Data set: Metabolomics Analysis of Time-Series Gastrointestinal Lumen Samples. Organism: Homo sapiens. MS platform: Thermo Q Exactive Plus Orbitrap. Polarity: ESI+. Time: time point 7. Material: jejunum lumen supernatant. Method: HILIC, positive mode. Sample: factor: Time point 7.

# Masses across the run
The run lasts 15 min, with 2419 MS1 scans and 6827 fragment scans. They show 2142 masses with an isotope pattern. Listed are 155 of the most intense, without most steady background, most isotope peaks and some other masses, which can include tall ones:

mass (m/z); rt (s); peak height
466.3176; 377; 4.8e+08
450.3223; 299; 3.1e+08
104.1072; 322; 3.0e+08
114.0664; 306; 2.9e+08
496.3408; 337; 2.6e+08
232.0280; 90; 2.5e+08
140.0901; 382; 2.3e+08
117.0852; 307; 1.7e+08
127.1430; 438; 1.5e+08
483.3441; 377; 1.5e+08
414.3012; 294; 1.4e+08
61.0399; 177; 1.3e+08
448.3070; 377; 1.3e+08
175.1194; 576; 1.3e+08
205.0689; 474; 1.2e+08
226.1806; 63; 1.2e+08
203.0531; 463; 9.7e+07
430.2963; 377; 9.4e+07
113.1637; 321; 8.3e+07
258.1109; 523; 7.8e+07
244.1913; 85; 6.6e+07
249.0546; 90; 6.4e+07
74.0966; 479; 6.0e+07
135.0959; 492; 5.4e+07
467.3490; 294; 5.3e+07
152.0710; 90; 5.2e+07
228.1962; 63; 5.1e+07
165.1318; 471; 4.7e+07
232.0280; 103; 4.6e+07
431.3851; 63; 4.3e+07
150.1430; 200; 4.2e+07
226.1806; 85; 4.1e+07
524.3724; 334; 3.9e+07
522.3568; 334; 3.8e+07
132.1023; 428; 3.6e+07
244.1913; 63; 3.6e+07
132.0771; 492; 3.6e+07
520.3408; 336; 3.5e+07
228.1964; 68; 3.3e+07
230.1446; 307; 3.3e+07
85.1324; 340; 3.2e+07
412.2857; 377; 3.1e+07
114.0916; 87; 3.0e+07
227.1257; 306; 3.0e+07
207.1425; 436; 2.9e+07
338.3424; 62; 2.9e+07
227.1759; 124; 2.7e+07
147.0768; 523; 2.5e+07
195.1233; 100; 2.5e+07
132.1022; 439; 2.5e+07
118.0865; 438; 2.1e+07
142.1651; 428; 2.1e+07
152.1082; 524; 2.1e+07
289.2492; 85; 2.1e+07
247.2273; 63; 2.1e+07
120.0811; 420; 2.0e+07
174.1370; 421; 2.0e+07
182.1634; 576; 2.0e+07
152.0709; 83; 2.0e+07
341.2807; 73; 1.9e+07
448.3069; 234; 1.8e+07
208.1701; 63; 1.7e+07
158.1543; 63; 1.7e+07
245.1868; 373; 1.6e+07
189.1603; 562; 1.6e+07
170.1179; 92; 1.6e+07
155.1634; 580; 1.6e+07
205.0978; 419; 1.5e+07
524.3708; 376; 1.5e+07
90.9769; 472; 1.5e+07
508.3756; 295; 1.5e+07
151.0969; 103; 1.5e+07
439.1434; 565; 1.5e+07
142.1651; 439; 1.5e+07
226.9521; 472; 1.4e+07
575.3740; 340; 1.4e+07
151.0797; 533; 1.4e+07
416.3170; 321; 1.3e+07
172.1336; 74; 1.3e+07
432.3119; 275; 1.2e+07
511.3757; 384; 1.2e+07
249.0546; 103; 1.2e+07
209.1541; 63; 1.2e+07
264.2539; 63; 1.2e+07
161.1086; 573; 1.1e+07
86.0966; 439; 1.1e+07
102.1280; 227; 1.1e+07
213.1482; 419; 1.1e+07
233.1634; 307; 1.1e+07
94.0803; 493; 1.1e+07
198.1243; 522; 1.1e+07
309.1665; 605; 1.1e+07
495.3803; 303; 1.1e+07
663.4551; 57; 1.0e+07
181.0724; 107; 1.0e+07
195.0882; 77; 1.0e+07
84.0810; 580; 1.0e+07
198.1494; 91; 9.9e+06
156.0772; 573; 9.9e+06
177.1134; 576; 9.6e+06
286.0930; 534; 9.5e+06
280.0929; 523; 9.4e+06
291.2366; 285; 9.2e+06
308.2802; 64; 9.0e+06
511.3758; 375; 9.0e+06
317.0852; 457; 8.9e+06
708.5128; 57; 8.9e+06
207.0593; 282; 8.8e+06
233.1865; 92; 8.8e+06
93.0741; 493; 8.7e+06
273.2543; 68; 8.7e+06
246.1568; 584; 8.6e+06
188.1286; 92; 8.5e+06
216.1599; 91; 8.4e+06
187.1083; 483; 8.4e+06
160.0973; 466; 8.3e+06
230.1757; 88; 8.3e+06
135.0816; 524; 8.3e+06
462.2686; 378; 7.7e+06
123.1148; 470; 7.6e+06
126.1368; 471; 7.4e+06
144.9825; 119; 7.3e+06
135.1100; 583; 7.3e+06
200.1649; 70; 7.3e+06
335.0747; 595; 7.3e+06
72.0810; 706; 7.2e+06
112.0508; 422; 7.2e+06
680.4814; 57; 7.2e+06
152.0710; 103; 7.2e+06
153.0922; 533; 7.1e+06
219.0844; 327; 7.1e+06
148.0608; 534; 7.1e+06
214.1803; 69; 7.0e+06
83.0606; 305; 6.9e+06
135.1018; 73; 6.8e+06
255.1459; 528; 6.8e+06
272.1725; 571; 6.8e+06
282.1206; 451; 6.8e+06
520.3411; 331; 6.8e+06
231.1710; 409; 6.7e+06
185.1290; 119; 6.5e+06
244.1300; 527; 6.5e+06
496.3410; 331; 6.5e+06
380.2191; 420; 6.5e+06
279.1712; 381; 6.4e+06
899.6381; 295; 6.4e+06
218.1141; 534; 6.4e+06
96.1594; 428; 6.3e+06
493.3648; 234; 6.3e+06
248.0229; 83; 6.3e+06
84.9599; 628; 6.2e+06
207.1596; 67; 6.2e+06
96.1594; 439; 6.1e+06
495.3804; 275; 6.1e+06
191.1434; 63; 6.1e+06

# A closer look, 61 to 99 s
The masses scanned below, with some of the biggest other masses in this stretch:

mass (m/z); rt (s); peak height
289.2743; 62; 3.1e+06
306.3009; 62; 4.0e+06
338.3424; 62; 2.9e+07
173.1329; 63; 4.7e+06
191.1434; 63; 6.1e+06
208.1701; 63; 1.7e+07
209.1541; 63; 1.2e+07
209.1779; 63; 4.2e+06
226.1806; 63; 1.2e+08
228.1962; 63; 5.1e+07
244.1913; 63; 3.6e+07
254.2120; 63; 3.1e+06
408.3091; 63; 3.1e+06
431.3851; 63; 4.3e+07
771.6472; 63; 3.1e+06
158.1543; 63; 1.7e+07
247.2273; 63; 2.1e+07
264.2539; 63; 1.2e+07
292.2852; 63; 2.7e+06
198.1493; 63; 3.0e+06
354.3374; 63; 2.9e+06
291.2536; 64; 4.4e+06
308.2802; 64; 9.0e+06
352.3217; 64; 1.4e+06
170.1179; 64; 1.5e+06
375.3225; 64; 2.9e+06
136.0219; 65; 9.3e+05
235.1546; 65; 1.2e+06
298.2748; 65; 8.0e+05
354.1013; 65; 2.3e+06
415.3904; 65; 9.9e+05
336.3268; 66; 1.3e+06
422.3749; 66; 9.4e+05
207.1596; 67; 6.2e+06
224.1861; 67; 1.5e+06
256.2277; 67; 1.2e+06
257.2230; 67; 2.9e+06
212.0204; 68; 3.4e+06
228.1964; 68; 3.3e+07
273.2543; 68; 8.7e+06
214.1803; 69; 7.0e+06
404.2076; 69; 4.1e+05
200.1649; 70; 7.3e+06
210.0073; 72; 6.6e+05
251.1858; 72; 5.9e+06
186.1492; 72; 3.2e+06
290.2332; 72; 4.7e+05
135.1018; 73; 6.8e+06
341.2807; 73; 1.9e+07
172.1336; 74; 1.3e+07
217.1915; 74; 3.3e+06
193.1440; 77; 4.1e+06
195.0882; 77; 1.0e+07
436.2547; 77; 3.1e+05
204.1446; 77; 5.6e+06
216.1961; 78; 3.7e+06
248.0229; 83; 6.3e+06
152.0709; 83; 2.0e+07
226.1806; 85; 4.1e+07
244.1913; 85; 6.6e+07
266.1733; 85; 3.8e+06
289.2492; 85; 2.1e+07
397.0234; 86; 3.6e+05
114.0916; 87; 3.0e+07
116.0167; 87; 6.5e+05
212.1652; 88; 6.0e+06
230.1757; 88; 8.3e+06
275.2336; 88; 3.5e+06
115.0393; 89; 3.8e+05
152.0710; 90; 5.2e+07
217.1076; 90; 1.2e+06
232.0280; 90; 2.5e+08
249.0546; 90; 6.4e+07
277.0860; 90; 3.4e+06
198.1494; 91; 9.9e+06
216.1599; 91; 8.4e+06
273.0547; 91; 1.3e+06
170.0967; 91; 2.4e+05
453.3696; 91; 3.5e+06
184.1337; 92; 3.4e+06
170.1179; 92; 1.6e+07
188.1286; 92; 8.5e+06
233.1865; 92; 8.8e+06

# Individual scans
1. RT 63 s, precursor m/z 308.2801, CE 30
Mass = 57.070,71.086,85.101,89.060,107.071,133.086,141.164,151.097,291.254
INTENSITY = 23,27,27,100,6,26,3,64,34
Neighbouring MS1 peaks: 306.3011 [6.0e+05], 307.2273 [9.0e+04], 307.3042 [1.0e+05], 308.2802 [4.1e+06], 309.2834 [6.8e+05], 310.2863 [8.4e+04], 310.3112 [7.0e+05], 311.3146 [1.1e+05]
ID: C16H38NO4+; most likely C16H34O4 as [M+NH4]+. No structure assigned. Estimated probability 0.97.
Assigned peaks: 57.070: C4H9+ | 71.086: C5H11+ | 85.101: C6H13+ | 107.071: C4H11O3+ | 151.097: C6H15O4+ (C10H23N lost) | 291.254: C16H35O4+ (NH3 lost)
Candidates for C16H34O4 [M+NH4]+, with the chance of each: 2-[2-(2-decoxyethoxy)ethoxy]ethanol, CCCCCCCCCCOCCOCCOCCO 49% | 2-[2-[2-(8-methylnonoxy)ethoxy]ethoxy]ethanol, CC(C)CCCCCCCOCCOCCOCCO 14% | 2-[2-[2-(3-methylnonoxy)ethoxy]ethoxy]ethanol, CCCCCCC(C)CCOCCOCCOCCO 6% | 2-[2-[2-(7-methylnonoxy)ethoxy]ethoxy]ethanol, CCC(C)CCCCCCOCCOCCOCCO 4% | something else 27%

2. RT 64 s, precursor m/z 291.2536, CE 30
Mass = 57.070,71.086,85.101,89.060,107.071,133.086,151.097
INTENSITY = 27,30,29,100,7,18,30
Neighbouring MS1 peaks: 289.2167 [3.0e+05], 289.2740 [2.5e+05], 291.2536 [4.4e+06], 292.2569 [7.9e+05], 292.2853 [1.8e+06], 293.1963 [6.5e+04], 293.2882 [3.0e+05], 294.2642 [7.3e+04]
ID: Comes out with scan 1, and the two masses fit one molecule, C16H34O4, as [M+NH4]+ there and [M+H]+ here. So this ion is probably C16H35O4+.
Assigned peaks: 57.070: C4H9+ | 71.086: C5H11+ | 85.101: C6H13+ | 107.071: C4H11O3+ (C12H24O lost) | 151.097: C6H15O4+ (C10H20 lost)

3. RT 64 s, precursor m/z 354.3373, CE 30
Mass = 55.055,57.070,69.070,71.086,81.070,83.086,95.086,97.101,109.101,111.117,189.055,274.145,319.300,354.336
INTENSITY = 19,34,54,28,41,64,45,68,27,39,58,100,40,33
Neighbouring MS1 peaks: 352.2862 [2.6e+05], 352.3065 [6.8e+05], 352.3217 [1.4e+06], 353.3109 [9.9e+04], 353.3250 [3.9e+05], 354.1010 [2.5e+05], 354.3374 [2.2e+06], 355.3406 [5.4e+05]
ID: Ion formula C22H44NO2+; adduct and structure open. This scan alone may not settle the call. Estimated probability 0.98.
Assigned peaks: 55.055: C4H7+ | 57.070: C4H9+ | 69.070: C5H9+ | 71.086: C5H11+ | 81.070: C6H9+ | 83.086: C6H11+ | 95.086: C7H11+ | 97.101: C7H13+ | 109.101: C8H13+ | 111.117: C8H15+ | 319.300: C22H39O+ (H2O + NH3 lost) | 354.336: C22H44NO2+ precursor

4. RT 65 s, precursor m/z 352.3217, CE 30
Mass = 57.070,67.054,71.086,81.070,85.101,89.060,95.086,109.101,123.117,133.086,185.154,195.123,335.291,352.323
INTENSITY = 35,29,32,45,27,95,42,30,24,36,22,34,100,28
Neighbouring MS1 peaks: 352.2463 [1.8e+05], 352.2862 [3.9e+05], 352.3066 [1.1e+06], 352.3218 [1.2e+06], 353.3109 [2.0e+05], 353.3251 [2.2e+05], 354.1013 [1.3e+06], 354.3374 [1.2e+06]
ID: Ion formula C22H42NO2+; adduct and structure open. Estimated probability 1.00. The spectrum may be mixed.
Assigned peaks: 57.070: C4H9+ | 67.054: C5H7+ | 71.086: C5H11+ | 81.070: C6H9+ | 85.101: C6H13+ | 95.086: C7H11+ | 109.101: C8H13+ | 123.117: C9H15+ | 185.154: C11H21O2+ (C11H21N lost) | 352.323: C22H42NO2+ precursor

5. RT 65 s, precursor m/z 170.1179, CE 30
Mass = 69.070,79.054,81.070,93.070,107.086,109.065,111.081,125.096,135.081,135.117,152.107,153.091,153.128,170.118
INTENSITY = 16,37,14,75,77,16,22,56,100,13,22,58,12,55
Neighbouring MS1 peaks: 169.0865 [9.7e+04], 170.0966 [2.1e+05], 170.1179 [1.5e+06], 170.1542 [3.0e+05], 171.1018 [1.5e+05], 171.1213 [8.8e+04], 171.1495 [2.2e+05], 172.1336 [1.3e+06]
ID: Ion formula C9H16NO2+; adduct and structure open. Estimated probability 1.00.
Assigned peaks: 69.070: C5H9+ (C4H7NO2 lost) | 79.054: C6H7+ (C3H9NO2 lost) | 81.070: C6H9+ (C3H7NO2 lost) | 93.070: C7H9+ (C2H7NO2 lost) | 107.086: C8H11+ (CH5NO2 lost) | 109.065: C7H9O+ (C2H7NO lost) | 111.081: C7H11O+ (C2H5NO lost) | 125.096: C8H13O+ (CH3NO lost) | 135.081: C9H11O+ (H2O + NH3 lost) | 152.107: C9H14NO+ (H2O lost) | 153.091: C9H13O2+ (NH3 lost) | 170.118: C9H16NO2+ precursor

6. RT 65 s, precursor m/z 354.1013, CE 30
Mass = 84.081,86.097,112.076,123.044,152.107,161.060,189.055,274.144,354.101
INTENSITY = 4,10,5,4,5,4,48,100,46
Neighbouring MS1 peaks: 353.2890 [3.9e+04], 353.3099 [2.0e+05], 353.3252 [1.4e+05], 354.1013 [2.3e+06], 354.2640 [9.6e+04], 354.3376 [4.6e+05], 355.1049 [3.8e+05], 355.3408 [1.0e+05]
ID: C16H20NO6S+; most likely C16H19NO6S as [M+H]+. No structure assigned. Estimated probability 0.97.
Assigned peaks: 86.097: C5H12N+ | 112.076: C6H10NO+ | 123.044: C7H7O2+ | 152.107: C9H14NO+ | 161.060: C10H9O2+ (C6H11NO4S lost) | 189.055: C11H9O3+ (C5H11NO3S lost) | 274.144: C16H20NO3+ (SO3 lost) | 354.101: C16H20NO6S+ precursor
Candidates for C16H19NO6S [M+H]+, with the chance of each: O=C(C=CC=Cc1ccc(O)c(OS(=O)(=O)O)c1)N1CCCCC1 (in silico) 8% | O=C(C=CC=Cc1ccc(OS(=O)(=O)O)c(O)c1)N1CCCCC1 (in silico) 7% | something else 85%

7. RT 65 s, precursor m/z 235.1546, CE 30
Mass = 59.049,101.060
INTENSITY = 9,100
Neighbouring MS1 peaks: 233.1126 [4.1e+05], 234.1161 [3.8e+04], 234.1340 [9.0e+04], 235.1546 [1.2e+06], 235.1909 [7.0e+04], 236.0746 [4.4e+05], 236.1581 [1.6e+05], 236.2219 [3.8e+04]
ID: C11H23O5+; most likely C11H22O5 as [M+H]+. No structure assigned. Estimated probability 0.97.
Assigned peaks: 59.049: C3H7O+ (C8H16O4 lost) | 101.060: C5H9O2+ (C6H14O3 lost)

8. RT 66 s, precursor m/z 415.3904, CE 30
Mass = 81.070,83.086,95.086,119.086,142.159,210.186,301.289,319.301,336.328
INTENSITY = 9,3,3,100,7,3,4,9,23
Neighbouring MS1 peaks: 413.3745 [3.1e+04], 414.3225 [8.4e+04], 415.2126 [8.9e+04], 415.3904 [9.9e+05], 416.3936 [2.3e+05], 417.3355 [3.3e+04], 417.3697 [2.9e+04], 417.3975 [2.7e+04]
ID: Ion C24H51N2O3+; neutral C24H50N2O3, RDBE 1; structure open.
Assigned peaks: 81.070: C6H9+ | 119.086: C9H11+ | 142.159: C9H20N+ | 319.301: C22H39O+ | 336.328: C22H42NO+

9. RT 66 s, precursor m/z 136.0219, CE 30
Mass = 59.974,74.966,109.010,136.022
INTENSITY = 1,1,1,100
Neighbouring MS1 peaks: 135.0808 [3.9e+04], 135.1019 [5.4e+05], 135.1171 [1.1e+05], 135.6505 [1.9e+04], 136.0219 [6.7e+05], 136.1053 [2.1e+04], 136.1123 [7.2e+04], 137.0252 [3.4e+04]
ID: Best ion formula, uncertain: C7H6NS+. Estimated probability 0.61.
Assigned peaks: 109.010: C6H5S+ (HCN lost) | 136.022: C7H6NS+ precursor

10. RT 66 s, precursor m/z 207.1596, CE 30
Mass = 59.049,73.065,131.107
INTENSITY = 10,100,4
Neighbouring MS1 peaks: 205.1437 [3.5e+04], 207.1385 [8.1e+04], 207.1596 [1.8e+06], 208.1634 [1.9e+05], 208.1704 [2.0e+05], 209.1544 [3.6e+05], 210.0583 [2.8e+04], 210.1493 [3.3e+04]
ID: C10H23O4+; most likely C10H22O4 as [M+H]+. No structure assigned. Estimated probability 0.99.
Assigned peaks: 59.049: C3H7O+ (C7H16O3 lost) | 73.065: C4H9O+ (C6H14O3 lost) | 131.107: C7H15O2+ (C3H8O2 lost)
Candidates for C10H22O4 [M+H]+, with the chance of each: COCC(C)OCC(C)OCC(C)O 44% | 2-[2-(2-methoxypropoxy)propoxy]propan-1-ol, COC(C)COC(C)COC(C)CO 4% | something else 52%

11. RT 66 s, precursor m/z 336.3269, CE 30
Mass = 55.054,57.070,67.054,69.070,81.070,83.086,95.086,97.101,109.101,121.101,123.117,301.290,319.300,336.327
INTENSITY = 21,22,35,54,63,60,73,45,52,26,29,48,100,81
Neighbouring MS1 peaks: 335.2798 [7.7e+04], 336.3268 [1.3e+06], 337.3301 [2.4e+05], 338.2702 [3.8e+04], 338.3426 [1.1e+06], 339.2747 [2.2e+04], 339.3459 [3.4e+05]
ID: Comes out with scan 8, whose fragments include this mass, so it may be a piece broken off in the ion source. Going by this scan only: Ion formula C22H42NO+; adduct and structure open. Estimated probability 0.99.
Assigned peaks: 55.054: C4H7+ | 57.070: C4H9+ | 67.054: C5H7+ | 69.070: C5H9+ | 81.070: C6H9+ | 83.086: C6H11+ | 95.086: C7H11+ | 97.101: C7H13+ | 109.101: C8H13+ | 121.101: C9H13+ | 123.117: C9H15+ | 301.290: C22H37+ (H2O + NH3 lost) | 319.300: C22H39O+ (NH3 lost) | 336.327: C22H42NO+ precursor

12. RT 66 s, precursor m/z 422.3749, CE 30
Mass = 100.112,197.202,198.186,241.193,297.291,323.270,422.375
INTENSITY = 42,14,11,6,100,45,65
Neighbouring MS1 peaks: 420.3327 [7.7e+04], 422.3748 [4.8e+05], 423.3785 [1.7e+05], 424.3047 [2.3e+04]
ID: C25H48N3O2+; most likely C25H47N3O2 as [M+H]+. No structure assigned. Estimated probability 0.98.
Assigned peaks: 100.112: C6H14N+ | 197.202: C12H25N2+ | 198.186: C12H24NO+ | 297.291: C18H37N2O+ (C7H11NO lost) | 323.270: C19H35N2O2+ (C6H13N lost) | 422.375: C25H48N3O2+ precursor
Candidates for C25H47N3O2 [M+H]+, with the chance of each: O=C(CCCCCCCCCCCNC(=O)NC1CCCCC1)NC1CCCCC1 (in silico) 23% | something else 77%

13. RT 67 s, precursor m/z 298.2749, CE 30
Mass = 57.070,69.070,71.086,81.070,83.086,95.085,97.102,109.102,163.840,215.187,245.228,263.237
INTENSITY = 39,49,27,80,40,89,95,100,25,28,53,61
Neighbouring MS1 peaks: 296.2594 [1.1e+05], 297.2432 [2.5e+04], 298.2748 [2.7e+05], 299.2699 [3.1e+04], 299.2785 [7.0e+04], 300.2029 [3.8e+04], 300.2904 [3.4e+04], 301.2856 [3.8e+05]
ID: Ion formula C18H36NO2+; adduct and structure open. Estimated probability 1.00.
Assigned peaks: 57.070: C4H9+ | 69.070: C5H9+ | 71.086: C5H11+ | 81.070: C6H9+ | 83.086: C6H11+ | 95.085: C7H11+ | 97.102: C7H13+ | 109.102: C8H13+ (C10H23NO2 lost) | 263.237: C18H31O+ (H2O + NH3 lost)

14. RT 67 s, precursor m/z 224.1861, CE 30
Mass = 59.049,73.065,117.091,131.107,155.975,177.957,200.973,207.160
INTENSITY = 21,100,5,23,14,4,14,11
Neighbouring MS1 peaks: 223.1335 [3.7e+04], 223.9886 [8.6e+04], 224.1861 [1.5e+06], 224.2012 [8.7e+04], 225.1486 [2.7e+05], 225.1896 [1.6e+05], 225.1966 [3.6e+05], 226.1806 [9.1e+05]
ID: Elutes with scan 10, and together they fit one molecule, C10H22O4, as [M+H]+ there and [M+NH4]+ here. The ion is then C10H26NO4+.
Assigned peaks: 59.049: C3H7O+ | 73.065: C4H9O+ | 117.091: C6H13O2+ | 131.107: C7H15O2+ | 207.160: C10H23O4+ (NH3 lost)
Candidates for C10H22O4 [M+NH4]+, with the chance of each: COCC(C)OCC(C)OCC(C)O 25% | something else 75%

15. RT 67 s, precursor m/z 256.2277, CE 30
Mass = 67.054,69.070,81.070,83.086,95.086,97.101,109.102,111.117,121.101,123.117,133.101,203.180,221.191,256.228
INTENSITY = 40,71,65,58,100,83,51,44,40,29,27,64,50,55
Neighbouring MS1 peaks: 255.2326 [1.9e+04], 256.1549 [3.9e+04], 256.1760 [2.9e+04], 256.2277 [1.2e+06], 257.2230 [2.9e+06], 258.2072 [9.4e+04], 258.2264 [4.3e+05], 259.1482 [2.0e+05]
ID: Ion formula C15H30NO2+; adduct and structure open. Estimated probability 1.00.
Assigned peaks: 67.054: C5H7+ (C10H23NO2 lost) | 69.070: C5H9+ (C10H21NO2 lost) | 81.070: C6H9+ (C9H21NO2 lost) | 83.086: C6H11+ (C9H19NO2 lost) | 95.086: C7H11+ (C8H19NO2 lost) | 97.101: C7H13+ (C8H17NO2 lost) | 109.102: C8H13+ (C7H17NO2 lost) | 111.117: C8H15+ (C7H15NO2 lost) | 121.101: C9H13+ | 123.117: C9H15+ (C6H15NO2 lost) | 133.101: C10H13+ | 203.180: C15H23+ (2 H2O + NH3 lost) | 221.191: C15H25O+ (H2O + NH3 lost) | 256.228: C15H30NO2+ precursor

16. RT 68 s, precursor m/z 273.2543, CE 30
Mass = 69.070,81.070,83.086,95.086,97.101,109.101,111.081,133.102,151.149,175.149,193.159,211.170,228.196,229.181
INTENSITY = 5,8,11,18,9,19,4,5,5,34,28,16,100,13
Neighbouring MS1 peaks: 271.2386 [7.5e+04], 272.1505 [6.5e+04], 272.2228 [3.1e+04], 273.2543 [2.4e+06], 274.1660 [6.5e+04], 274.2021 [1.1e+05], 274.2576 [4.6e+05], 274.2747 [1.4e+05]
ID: Ion formula C15H33N2O2+; adduct and structure open. Another ion of the same compound would help confirm this. Estimated probability 0.97.
Assigned peaks: 69.070: C5H9+ | 81.070: C6H9+ | 83.086: C6H11+ (C9H22N2O2 lost) | 95.086: C7H11+ | 97.101: C7H13+ (C8H20N2O2 lost) | 109.101: C8H13+ | 111.081: C7H11O+ | 133.102: C10H13+ | 228.196: C13H26NO2+ (C2H7N lost)

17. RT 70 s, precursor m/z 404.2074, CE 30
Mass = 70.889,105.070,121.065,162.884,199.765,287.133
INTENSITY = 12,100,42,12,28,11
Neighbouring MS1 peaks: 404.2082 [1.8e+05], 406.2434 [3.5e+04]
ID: Best ion formula, uncertain: C22H30NO6+. Another ion of the same compound would help confirm this. Estimated probability 0.85.
Assigned peaks: 105.070: C8H9+ | 121.065: C8H9O+

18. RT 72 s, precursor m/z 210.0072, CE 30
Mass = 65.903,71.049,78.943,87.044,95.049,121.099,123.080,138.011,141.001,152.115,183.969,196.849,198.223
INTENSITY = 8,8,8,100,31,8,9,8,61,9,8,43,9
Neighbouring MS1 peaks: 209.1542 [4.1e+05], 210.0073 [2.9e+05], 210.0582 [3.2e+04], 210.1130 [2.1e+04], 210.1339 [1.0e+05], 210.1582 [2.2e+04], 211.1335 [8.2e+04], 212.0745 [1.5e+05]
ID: Low-mass fragments fit 87.044 C4H7O2+, 71.049 C4H7O+. No formula scored well. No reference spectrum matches.

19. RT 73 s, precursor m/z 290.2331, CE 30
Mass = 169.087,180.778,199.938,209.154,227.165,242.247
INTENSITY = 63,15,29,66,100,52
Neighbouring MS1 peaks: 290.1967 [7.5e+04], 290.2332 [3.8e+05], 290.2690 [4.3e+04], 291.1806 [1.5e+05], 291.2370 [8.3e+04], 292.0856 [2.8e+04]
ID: Best ion formula, uncertain: C15H32NO4+. Another ion of the same compound would help confirm this. Estimated probability 0.76.
Assigned peaks: 209.154: C13H21O2+ | 227.165: C13H23O3+

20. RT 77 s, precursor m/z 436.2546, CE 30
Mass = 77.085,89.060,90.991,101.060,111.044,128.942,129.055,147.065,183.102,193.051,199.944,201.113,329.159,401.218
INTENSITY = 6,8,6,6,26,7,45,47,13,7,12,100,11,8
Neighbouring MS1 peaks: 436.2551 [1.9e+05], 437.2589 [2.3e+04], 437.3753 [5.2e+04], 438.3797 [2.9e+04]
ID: [M+NH4]+ of C20H34O9, probably (AA-BD)2 linear, O=C(O)CCCCC(=O)OCCCCOC(=O)CCCCC(=O)OCCCCO. Estimated probability 0.81. Class: Hydroxy acids and derivatives.
Assigned peaks: 89.060: C4H9O2+ | 101.060: C5H9O2+ (piece *CCCCC(=O)O) | 111.044: C6H7O2+ | 129.055: C6H9O3+ | 147.065: C6H11O4+ (piece *OC(=O)CCCCC(=O)O) | 183.102: C10H15O3+ | 201.113: C10H17O4+ | 401.218: C20H33O8+ (H2O + NH3 lost)
Candidates for C20H34O9 [M+NH4]+, with the chance of each: (AA-BD)2 linear, O=C(O)CCCCC(=O)OCCCCOC(=O)CCCCC(=O)OCCCCO 81% | something else 19%

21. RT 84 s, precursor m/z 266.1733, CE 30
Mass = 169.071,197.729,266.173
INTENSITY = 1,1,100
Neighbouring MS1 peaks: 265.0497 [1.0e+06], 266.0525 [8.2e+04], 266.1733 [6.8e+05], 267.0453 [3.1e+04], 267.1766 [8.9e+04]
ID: Ion formula C13H25NNaO3+; adduct and structure open. Another ion of the same compound would help confirm this.

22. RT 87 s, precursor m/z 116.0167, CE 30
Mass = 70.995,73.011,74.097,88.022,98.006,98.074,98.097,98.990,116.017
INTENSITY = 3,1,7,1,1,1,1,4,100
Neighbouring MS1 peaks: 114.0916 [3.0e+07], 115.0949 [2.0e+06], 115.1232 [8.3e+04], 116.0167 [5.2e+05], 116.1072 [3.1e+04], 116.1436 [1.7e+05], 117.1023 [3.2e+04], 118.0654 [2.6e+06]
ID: C4H6NOS+; most likely C4H5NOS as [M+H]+. No structure assigned. Estimated probability 0.86.
Assigned peaks: 70.995: C3H3S+ (CH3NO lost) | 73.011: C3H5S+ (HNCO lost) | 88.022: C3H6NS+ (CO lost) | 98.006: C4H4NS+ (H2O lost) | 98.990: C4H3OS+ (NH3 lost) | 116.017: C4H6NOS+ precursor
Candidates for C4H5NOS [M+H]+, with the chance of each: 3-sulfanylidenepyrrolidin-2-one, O=C1NCCC1=S 7% | 6H-thiazin-3-one, O=C1C=CCSN1 6% | 4-methyl-5H-1,3-thiazol-2-one, CC1=NC(=O)SC1 5% | something else 82%

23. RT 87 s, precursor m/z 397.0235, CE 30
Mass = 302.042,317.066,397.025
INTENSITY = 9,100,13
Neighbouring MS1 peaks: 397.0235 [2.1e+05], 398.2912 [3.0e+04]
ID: C16H13O10S+; most likely C16H12O10S as [M+H]+. No structure assigned. Estimated probability 0.71. Class: Flavonoids.
Assigned peaks: 317.066: C16H13O7+ (SO3 lost) | 397.025: C16H13O10S+ precursor
Candidates for C16H12O10S [M+H]+, with the chance of each: Persicarin, COc1cc(-c2oc3cc(O)cc(O)c3c(=O)c2OS(=O)(=O)O)ccc1O 38% | Tamarixetin 3-O-sulfate, COc1ccc(-c2oc3cc(O)cc(O)c3c(=O)c2OS(=O)(=O)O)cc1O 8% | COc1cc(-c2oc3cc(O)cc(OS(=O)(=O)O)c3c(=O)c2O)ccc1O 8% | COc1c(O)cc2oc(-c3cccc(OS(=O)(=O)O)c3)c(O)c(=O)c2c1O 6% | something else 40%

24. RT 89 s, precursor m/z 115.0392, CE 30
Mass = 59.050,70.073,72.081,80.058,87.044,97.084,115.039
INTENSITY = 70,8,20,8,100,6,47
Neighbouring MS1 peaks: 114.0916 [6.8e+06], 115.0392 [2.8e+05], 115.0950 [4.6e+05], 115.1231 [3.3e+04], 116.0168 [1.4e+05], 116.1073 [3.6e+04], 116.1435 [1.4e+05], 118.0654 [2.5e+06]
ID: Ion formula C5H7O3+; adduct and structure open. Estimated probability 1.00.
Assigned peaks: 59.050: C3H7O+ (C2O2 lost) | 87.044: C4H7O2+ (CO lost) | 115.039: C5H7O3+ precursor
Candidates for C5H6O3 [M+H]+, with the chance of each: CC1=C(O)C(=O)CO1 14% | something else 86%

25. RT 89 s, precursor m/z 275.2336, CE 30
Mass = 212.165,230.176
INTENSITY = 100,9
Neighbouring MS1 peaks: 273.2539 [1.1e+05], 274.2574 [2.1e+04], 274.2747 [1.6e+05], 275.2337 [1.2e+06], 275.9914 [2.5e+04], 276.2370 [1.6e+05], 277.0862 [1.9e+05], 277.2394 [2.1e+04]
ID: C14H31N2O3+; most likely C14H27NO3 as [M+NH4]+. No structure assigned. Estimated probability 0.76.
Assigned peaks: 212.165: C12H22NO2+ | 230.176: C12H24NO3+ (C2H7N lost)
Candidates for C14H27NO3 [M+NH4]+, with the chance of each: 12-(dimethylamino)-12-oxododecanoic acid, CN(C)C(=O)CCCCCCCCCCC(=O)O 25% | 12-(ethylamino)-12-oxododecanoic acid, CCNC(=O)CCCCCCCCCCC(=O)O 21% | N-Lauroylglycine, CCCCCCCCCCCC(=O)NCC(=O)O 3% | something else 51%

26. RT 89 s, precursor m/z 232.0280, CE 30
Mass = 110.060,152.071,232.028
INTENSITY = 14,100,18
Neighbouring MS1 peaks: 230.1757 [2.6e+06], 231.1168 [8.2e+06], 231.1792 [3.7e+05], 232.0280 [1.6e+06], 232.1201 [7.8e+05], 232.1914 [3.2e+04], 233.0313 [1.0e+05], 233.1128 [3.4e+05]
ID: Paracetamol sulfate, CC(=O)Nc1ccc(OS(=O)(=O)O)cc1; C8H9NO5S, [M+H]+. No standard was run. Estimated probability 0.91. Class: Organic sulfuric acids and derivatives.
Assigned peaks: 110.060: C6H8NO+ (C2H2O4S lost) | 152.071: C8H10NO2+ (piece *Oc1ccc(NC(C)=O)cc1) | 232.028: C8H10NO5S+ precursor
Candidates for C8H9NO5S [M+H]+, with the chance of each: Paracetamol sulfate, CC(=O)Nc1ccc(OS(=O)(=O)O)cc1 91% | something else 9%

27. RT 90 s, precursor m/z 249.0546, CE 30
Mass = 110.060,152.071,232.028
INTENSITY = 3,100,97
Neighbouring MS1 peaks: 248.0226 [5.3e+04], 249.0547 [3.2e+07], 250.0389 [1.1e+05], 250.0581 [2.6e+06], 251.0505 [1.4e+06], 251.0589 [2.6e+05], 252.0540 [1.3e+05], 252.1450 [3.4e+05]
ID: Elutes with scan 26, and together they fit one molecule, C8H9NO5S, as [M+H]+ there and [M+NH4]+ here. Paracetamol sulfate, CC(=O)Nc1ccc(OS(=O)(=O)O)cc1; C8H9NO5S, [M+NH4]+. No standard was run. Estimated probability 0.96. Class: Organic sulfuric acids and derivatives.
Assigned peaks: 152.071: C8H10NO2+ (piece *Oc1ccc(NC(C)=O)cc1) | 232.028: C8H10NO5S+ (NH3 lost)
Candidates for C8H9NO5S [M+NH4]+, with the chance of each: Paracetamol sulfate, CC(=O)Nc1ccc(OS(=O)(=O)O)cc1 96% | something else 4%

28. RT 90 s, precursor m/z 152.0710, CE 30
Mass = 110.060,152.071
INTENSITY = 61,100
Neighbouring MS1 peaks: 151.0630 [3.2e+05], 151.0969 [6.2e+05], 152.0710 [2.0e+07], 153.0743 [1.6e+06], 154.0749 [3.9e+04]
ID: Ion formula C8H10NO2+; adduct and structure open. Possibly formed in the source. Estimated probability 1.00.
Assigned peaks: 110.060: C6H8NO+ (C2H2O lost) | 152.071: C8H10NO2+ precursor

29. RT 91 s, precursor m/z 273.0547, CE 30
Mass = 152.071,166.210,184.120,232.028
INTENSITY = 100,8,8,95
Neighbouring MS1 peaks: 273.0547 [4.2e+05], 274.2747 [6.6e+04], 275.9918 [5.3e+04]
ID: Ion formula C10H13N2O5S+; adduct and structure open. Estimated probability 0.92.
Assigned peaks: 152.071: C8H10NO2+ (C2H3NO3S lost) | 232.028: C8H10NO5S+ (C2H3N lost)

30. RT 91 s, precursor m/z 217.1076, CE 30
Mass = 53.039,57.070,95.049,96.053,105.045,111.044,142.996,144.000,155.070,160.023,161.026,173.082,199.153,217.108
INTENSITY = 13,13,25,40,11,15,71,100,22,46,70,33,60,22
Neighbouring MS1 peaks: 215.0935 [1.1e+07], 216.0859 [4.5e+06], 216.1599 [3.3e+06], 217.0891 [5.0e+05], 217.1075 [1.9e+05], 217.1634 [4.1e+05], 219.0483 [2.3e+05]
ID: Ion formula C10H17O5+; adduct and structure open. This scan alone may not settle the call. Some main peaks are unassigned, so the spectrum may be mixed. The spectrum may be mixed.

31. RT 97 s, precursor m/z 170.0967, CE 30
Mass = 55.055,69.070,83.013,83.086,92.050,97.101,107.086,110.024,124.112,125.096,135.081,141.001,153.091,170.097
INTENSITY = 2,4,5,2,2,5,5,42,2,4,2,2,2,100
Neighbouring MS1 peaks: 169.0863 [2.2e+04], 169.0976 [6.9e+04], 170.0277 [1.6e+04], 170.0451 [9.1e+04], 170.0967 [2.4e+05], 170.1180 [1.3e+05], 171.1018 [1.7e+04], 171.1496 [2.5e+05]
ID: Best ion formula, uncertain: C12H12N+. This scan alone may not settle the call. The spectrum may be mixed.

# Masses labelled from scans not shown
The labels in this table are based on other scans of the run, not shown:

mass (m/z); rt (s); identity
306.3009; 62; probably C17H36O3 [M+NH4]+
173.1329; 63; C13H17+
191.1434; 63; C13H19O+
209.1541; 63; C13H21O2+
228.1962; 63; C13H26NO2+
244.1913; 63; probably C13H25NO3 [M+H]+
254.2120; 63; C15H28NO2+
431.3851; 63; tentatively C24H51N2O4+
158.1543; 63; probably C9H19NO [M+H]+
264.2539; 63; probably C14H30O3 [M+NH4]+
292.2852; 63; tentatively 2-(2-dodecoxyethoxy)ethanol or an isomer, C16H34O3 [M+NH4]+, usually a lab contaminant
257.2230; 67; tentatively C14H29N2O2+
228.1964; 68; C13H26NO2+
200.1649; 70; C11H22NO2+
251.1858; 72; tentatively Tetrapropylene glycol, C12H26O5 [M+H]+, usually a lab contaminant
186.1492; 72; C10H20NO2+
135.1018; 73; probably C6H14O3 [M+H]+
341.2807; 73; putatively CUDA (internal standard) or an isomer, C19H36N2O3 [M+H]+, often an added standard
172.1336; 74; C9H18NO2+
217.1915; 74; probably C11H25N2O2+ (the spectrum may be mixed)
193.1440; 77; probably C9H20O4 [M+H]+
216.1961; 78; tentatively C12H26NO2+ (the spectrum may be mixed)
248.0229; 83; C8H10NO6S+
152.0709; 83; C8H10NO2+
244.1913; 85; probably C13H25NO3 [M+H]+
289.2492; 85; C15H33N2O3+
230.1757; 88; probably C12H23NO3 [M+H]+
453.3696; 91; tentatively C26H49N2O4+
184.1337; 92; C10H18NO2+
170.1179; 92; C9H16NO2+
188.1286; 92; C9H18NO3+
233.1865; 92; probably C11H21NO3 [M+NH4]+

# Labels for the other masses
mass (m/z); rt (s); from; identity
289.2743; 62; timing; probably [M+H]+ of the molecule that gives 306.3009 (C17H36O3)
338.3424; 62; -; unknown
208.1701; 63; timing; probably [M+H-2H2O]+ of the molecule that gives 244.1913 (C13H25NO3)
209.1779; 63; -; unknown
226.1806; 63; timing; probably [M+H-H2O]+ of the molecule that gives 244.1913 (C13H25NO3)
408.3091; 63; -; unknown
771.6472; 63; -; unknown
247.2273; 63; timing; probably [M+H]+ of the molecule that gives 264.2539 (C14H30O3)
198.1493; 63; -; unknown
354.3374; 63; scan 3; probably C22H44NO2+
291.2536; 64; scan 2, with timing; probably [M+H]+ of the molecule that gives 308.2802 (C16H34O4)
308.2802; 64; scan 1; probably C16H34O4 [M+NH4]+
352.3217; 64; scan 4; C22H42NO2+ (the spectrum may be mixed)
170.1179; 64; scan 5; C9H16NO2+
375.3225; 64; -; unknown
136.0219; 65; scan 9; tentatively C7H6NS+
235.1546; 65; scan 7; probably C11H22O5 [M+H]+
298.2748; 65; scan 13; C18H36NO2+
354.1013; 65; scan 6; probably C16H19NO6S [M+H]+
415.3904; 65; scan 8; C24H51N2O3+
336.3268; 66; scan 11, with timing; C22H42NO+, probably an in-source fragment of the molecule that gives 415.3904 (C24H51N2O3+)
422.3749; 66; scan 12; probably C25H47N3O2 [M+H]+
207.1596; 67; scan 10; probably C10H22O4 [M+H]+
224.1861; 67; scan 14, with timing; probably [M+NH4]+ of the molecule that gives 207.1596 (C10H22O4)
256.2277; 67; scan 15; C15H30NO2+
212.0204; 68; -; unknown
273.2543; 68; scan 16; probably C15H33N2O2+
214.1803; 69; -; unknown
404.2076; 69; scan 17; tentatively C22H30NO6+
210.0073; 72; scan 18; unknown
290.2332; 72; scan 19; tentatively C15H32NO4+
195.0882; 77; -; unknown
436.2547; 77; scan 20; likely (AA-BD)2 linear, C20H34O9 [M+NH4]+, usually a lab contaminant
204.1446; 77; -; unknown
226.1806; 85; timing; probably [M+H-H2O]+ of the molecule that gives 244.1913 (C13H25NO3)
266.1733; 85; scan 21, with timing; probably [M+Na]+ of the molecule that gives 244.1913 (C13H25NO3)
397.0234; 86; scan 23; probably C16H12O10S [M+H]+
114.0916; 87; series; likely an ethoxylated polymer, in a series 44.026 Da apart in neutral mass
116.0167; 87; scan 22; probably C4H5NOS [M+H]+
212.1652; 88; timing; probably an in-source fragment of the molecule that gives 275.2336 (C14H27NO3)
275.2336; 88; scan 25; probably C14H27NO3 [M+NH4]+
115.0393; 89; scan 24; C5H7O3+
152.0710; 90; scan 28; C8H10NO2+
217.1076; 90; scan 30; probably C10H17O5+ (the spectrum may be mixed)
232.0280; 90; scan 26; Paracetamol sulfate, C8H9NO5S [M+H]+
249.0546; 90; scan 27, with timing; probably [M+NH4]+ of the molecule that gives 232.0280 (Paracetamol sulfate)
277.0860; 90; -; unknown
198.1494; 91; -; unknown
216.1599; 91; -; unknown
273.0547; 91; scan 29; C10H13N2O5S+
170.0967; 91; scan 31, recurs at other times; tentatively C12H12N+ (the spectrum may be mixed) (perhaps background, or a peak's tail)

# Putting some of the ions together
- At 62 s, 2 masses probably come from one molecule, C17H36O3: 306.3009 [M+NH4]+ and 289.2743 [M+H]+.
- At 63 s, 3 masses probably come from one molecule, C13H25NO3: 244.1913 [M+H]+, 226.1806 [M+H-H2O]+ and 208.1701 [M+H-2H2O]+.
- At 63 s, 2 masses probably come from one molecule, C14H30O3: 264.2539 [M+NH4]+ and 247.2273 [M+H]+.
- At 64 s, 2 masses probably come from one molecule, C16H34O4: 308.2802 [M+NH4]+ and 291.2536 [M+H]+.
- At 67 s, 2 masses probably come from one molecule, C10H22O4: 207.1596 [M+H]+ and 224.1861 [M+NH4]+.
- At 85 s, 3 masses probably come from one molecule, C13H25NO3: 244.1913 [M+H]+, 266.1733 [M+Na]+ and 226.1806 [M+H-H2O]+.
- At 88 s, 2 masses probably come from one molecule, C14H27NO3: 275.2336 [M+NH4]+ and 212.1652 fragment.
- At 90 s, 2 masses probably come from one molecule, Paracetamol sulfate (C8H9NO5S): 232.0280 [M+H]+ and 249.0546 [M+NH4]+.